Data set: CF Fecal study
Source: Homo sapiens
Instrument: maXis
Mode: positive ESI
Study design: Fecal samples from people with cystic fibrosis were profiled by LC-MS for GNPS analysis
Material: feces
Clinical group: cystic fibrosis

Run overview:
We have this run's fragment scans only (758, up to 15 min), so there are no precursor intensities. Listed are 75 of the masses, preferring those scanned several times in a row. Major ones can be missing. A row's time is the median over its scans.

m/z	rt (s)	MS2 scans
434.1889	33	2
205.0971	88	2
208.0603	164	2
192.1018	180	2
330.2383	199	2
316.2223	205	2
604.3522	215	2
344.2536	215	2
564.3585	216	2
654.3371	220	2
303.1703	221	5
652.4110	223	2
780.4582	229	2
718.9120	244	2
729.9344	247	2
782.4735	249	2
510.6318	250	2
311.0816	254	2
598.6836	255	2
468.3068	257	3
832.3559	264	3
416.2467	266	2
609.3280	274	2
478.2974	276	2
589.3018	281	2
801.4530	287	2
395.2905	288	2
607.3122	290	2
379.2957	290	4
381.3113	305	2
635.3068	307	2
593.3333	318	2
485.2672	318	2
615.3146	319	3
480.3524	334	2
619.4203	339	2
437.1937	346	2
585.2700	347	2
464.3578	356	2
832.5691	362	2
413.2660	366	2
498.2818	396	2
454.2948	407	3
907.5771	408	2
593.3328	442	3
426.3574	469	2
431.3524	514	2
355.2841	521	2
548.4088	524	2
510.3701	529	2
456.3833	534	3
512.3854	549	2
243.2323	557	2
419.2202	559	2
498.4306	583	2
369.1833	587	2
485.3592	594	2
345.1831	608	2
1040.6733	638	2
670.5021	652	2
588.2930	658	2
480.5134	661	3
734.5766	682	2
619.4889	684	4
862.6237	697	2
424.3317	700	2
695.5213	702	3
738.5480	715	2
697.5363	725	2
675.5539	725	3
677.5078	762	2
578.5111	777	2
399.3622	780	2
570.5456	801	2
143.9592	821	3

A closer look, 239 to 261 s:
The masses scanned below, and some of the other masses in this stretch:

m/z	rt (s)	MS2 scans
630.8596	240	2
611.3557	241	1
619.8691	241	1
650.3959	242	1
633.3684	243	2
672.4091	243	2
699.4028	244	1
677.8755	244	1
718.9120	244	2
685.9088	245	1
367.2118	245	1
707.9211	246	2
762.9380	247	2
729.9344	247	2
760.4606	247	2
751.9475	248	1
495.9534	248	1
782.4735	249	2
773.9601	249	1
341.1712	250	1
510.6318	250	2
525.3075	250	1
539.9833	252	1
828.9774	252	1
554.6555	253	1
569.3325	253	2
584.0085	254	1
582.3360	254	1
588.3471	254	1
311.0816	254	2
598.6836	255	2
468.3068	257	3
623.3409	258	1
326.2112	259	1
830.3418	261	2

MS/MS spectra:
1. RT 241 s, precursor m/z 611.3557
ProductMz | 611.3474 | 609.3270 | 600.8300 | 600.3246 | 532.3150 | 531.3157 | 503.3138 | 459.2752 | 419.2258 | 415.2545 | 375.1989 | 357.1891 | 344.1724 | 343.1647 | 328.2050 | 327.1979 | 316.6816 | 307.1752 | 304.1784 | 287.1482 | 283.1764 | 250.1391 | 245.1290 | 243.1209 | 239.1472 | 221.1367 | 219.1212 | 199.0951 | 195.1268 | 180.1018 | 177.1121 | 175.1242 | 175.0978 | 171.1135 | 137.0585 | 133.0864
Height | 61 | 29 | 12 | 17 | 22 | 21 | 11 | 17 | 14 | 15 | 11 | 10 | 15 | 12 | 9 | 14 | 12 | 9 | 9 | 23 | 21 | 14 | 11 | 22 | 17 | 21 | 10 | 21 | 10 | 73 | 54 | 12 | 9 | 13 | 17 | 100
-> Low-mass fragments fit 133.0864 C6H13O3+.

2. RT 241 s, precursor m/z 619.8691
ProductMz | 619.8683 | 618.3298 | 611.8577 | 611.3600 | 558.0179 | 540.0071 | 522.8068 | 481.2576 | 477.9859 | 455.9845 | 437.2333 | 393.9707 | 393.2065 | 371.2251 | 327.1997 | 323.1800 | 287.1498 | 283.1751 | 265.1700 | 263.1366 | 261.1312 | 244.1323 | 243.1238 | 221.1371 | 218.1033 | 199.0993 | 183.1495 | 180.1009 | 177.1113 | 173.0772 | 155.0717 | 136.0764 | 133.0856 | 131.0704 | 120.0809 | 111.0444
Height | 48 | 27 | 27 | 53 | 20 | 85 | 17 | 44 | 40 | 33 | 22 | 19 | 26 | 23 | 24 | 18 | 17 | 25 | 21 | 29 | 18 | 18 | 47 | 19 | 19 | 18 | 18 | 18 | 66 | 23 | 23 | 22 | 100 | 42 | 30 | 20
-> Low-mass fragments fit 136.0764 C8H10NO+, 120.0809 C8H10N+.

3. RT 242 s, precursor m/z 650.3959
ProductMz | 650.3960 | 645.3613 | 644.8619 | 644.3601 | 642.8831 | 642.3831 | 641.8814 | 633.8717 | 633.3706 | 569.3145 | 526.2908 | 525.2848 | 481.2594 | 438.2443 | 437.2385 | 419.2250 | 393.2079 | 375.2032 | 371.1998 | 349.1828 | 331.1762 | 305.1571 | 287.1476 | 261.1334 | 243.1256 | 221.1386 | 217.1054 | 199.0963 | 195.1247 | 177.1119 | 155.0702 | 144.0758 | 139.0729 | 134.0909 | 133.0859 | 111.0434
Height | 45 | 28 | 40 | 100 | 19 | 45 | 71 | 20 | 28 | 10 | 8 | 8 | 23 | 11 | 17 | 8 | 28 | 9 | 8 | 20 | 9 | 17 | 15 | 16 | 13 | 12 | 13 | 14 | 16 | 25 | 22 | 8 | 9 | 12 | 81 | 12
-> Tentative composition C28H60NO15+. This ion alone may not settle the call.

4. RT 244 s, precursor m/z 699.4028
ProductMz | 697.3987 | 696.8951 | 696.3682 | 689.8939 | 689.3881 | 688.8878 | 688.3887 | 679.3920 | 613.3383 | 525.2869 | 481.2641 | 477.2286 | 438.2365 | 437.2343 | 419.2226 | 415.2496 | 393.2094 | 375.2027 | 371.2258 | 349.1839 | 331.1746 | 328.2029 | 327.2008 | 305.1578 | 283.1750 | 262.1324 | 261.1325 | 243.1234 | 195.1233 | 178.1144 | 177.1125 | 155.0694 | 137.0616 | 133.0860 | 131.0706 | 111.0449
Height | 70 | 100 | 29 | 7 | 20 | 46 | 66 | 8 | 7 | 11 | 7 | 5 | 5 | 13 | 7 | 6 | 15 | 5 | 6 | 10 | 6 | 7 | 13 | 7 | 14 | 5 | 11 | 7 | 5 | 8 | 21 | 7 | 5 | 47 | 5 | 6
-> Low-mass fragments fit 131.0706 C6H11O3+, 111.0449 C6H7O2+.

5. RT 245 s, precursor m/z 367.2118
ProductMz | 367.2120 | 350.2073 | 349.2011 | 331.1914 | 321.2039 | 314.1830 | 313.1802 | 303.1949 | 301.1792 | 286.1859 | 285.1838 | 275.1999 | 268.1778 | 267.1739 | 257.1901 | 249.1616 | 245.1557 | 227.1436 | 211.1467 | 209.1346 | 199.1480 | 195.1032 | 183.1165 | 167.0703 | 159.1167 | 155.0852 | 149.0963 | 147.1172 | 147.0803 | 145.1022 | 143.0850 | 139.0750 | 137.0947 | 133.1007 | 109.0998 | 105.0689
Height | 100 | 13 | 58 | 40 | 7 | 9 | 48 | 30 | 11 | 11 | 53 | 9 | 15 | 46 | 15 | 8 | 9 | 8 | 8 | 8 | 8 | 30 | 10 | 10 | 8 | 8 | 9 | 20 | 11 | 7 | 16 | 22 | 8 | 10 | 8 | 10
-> Fragment formulas: 349.2011 C20H29O5+, 331.1914 C20H27O4+, 313.1802 C20H25O3+, 303.1949 C19H27O3+, 285.1838 C19H25O2+, 267.1739 C19H23O+. Ion formula C20H31O6+; adduct and structure open.

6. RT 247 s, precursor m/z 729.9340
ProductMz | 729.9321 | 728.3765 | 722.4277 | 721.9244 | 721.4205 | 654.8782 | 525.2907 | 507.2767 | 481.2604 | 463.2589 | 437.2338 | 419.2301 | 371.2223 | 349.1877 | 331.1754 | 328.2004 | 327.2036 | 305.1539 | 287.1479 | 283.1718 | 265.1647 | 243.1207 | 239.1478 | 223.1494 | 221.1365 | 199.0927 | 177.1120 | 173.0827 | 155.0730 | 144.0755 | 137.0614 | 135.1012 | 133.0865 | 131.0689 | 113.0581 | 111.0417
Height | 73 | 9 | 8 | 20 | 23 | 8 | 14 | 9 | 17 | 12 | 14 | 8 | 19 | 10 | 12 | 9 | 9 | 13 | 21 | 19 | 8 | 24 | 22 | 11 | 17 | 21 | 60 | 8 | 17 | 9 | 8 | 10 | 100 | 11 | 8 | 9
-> Low-mass fragments fit 144.0755 C5H10N3O2+, 135.1012 C6H15O3+, 133.0865 C6H13O3+.

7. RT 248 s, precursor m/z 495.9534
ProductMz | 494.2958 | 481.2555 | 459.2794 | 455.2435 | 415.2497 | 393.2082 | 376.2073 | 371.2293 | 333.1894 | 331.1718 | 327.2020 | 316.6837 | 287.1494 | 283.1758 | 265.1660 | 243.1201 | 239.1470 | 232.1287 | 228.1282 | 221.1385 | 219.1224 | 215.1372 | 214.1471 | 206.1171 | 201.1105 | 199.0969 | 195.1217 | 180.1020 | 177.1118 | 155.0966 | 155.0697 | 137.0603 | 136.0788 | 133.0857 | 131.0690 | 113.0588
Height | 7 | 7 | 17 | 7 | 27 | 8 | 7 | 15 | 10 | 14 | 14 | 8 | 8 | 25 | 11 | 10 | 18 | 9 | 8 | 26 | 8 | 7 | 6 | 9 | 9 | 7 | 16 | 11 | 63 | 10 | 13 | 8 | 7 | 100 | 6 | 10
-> No confident match or formula.

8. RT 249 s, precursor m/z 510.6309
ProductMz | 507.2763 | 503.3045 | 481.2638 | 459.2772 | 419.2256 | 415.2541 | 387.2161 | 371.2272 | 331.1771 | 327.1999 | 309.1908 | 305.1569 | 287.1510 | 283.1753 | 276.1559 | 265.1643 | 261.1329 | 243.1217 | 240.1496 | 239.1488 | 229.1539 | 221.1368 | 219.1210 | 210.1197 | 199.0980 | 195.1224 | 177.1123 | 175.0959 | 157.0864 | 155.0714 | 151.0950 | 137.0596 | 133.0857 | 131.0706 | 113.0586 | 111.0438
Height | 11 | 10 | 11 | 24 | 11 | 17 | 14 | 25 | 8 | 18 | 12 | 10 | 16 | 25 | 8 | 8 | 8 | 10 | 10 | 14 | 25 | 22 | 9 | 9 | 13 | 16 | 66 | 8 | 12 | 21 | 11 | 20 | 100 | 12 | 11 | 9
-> Low-mass fragments fit 157.0864 C8H13O3+.

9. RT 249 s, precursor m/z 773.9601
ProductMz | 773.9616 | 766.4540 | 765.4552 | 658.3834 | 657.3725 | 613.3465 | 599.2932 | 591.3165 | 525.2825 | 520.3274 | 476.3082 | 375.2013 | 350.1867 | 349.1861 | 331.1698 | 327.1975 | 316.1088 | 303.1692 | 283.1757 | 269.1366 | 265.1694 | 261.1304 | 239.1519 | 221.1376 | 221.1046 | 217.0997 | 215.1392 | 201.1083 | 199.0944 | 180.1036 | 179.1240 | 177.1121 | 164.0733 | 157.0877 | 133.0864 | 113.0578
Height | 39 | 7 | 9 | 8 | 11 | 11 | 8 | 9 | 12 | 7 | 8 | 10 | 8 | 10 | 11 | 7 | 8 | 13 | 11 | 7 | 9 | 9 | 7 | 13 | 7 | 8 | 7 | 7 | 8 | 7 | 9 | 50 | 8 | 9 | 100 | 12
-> Low-mass fragments fit 133.0864 C6H13O3+.

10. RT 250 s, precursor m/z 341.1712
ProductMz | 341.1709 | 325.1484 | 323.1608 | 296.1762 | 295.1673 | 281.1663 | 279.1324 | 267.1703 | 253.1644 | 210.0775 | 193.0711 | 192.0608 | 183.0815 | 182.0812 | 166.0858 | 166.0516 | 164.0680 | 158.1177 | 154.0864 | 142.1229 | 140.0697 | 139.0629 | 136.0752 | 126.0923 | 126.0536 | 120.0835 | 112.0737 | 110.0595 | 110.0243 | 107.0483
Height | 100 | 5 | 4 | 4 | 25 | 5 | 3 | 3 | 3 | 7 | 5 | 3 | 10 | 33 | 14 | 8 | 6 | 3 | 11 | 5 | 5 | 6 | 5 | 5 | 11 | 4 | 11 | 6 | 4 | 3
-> Assigned product ions: 183.0815 C13H11O+, 182.0812 C9H12NO3+, 166.0858 C9H12NO2+, 154.0864 C8H12NO2+. Tentative composition C16H25N2O6+.

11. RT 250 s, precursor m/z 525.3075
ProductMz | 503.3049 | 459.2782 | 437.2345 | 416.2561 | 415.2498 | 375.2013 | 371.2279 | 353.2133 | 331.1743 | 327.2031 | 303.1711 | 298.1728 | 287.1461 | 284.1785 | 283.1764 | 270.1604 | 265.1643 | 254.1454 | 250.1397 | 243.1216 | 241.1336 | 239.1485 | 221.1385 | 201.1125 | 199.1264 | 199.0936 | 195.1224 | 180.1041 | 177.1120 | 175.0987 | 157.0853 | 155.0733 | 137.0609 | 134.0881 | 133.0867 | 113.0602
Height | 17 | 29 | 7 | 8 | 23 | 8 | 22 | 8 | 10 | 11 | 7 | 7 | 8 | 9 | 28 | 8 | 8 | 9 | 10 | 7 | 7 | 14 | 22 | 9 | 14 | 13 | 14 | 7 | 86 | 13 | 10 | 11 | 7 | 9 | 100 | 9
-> Low-mass fragments fit 133.0867 C6H13O3+, 113.0602 C6H9O2+.

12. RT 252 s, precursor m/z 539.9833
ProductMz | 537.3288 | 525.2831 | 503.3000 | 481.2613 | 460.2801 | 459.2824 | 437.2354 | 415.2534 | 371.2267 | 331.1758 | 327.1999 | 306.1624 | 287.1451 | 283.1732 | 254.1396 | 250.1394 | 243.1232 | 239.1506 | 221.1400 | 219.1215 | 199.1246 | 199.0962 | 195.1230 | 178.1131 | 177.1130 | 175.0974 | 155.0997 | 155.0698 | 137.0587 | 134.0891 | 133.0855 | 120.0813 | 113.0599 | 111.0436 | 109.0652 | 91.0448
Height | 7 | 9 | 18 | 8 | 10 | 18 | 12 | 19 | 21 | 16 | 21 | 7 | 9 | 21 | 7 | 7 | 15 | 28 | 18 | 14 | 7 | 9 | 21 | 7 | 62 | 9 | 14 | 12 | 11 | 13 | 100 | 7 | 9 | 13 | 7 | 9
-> Low-mass fragments fit 120.0813 C8H10N+, 109.0652 C7H9O+.

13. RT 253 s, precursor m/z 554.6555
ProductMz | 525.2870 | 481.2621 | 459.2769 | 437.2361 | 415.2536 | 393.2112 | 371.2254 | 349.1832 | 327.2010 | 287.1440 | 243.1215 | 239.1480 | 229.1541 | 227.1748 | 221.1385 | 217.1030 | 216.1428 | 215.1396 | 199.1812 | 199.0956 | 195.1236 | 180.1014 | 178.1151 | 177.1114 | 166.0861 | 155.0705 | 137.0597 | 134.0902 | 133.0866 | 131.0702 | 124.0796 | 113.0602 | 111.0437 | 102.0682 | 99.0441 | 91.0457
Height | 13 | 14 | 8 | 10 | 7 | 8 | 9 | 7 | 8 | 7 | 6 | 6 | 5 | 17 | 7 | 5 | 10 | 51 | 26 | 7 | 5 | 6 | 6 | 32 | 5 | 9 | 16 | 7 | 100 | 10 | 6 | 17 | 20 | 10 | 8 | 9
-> Low-mass fragments fit 133.0866 C6H13O3+, 113.0602 C6H9O2+.

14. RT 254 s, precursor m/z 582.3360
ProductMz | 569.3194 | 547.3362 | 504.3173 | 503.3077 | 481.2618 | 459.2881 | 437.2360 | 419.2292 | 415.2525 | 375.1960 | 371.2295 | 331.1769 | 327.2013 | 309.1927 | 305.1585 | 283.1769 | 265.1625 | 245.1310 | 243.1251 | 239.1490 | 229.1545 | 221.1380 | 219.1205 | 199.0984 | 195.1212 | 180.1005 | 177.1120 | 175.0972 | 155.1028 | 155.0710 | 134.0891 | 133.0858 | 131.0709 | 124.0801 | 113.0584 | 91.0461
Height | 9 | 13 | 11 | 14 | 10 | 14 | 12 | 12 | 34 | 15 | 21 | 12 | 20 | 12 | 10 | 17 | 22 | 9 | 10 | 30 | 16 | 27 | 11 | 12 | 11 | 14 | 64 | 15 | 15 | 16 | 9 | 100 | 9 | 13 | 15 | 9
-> Low-mass fragments fit 155.0710 C8H11O3+, 131.0709 C6H11O3+.

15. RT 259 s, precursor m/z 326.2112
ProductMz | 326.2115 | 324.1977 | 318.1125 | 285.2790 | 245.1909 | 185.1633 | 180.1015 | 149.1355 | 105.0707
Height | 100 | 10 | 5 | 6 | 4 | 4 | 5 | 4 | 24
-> Fragment formulas: 245.1909 C17H25O+, 180.1015 C10H14NO2+, 105.0707 C8H9+. Tentative composition C21H28NO2+.

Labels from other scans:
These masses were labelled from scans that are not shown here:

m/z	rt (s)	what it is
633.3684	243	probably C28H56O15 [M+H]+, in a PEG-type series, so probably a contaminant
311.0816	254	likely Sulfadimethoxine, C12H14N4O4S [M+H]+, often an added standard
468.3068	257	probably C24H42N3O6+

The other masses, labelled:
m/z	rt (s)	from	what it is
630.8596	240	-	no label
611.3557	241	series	likely a PEG-type polymer or detergent, one of a series 44.026 Da apart in neutral mass
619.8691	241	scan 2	no label
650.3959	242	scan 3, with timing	probably [M+NH4]+ of the molecule that gives 633.3684 (C28H56O15), in a PEG-type series, so probably a contaminant
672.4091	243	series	likely a PEG-type polymer or detergent, one of a series 44.026 Da apart in neutral mass
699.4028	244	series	likely a PEG-type polymer or detergent, one of a series 44.026 Da apart in neutral mass
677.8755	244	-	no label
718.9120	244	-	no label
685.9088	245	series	likely a PEG-type polymer or detergent, one of a series 44.026 Da apart in neutral mass
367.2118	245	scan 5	C20H31O6+
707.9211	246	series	likely a PEG-type polymer or detergent, one of a series 44.026 Da apart in neutral mass
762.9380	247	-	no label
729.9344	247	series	likely a PEG-type polymer or detergent, one of a series 44.026 Da apart in neutral mass
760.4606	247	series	likely a PEG-type polymer or detergent, one of a series 44.026 Da apart in neutral mass
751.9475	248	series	likely a PEG-type polymer or detergent, one of a series 44.026 Da apart in neutral mass
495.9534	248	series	likely a PEG-type polymer or detergent, one of a series 44.026 Da apart in neutral mass
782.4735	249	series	likely a PEG-type polymer or detergent, one of a series 44.026 Da apart in neutral mass
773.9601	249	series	likely a PEG-type polymer or detergent, one of a series 44.026 Da apart in neutral mass
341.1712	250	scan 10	tentatively C16H25N2O6+
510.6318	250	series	likely a PEG-type polymer or detergent, one of a series 44.026 Da apart in neutral mass
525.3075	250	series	likely a PEG-type polymer or detergent, one of a series 44.026 Da apart in neutral mass
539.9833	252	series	likely a PEG-type polymer or detergent, one of a series 44.026 Da apart in neutral mass
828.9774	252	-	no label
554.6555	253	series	likely a PEG-type polymer or detergent, one of a series 44.026 Da apart in neutral mass
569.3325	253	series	likely a PEG-type polymer or detergent, one of a series 44.026 Da apart in neutral mass
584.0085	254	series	likely a PEG-type polymer or detergent, one of a series 44.026 Da apart in neutral mass
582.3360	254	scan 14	no label
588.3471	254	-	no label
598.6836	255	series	likely a PEG-type polymer or detergent, one of a series 44.026 Da apart in neutral mass
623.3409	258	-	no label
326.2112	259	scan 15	tentatively C21H28NO2+
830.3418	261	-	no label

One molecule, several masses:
- At 243 s, 2 masses probably come from one molecule, C28H56O15, in a PEG-type series, so probably a contaminant: 633.3684 [M+H]+ and 650.3959 [M+NH4]+.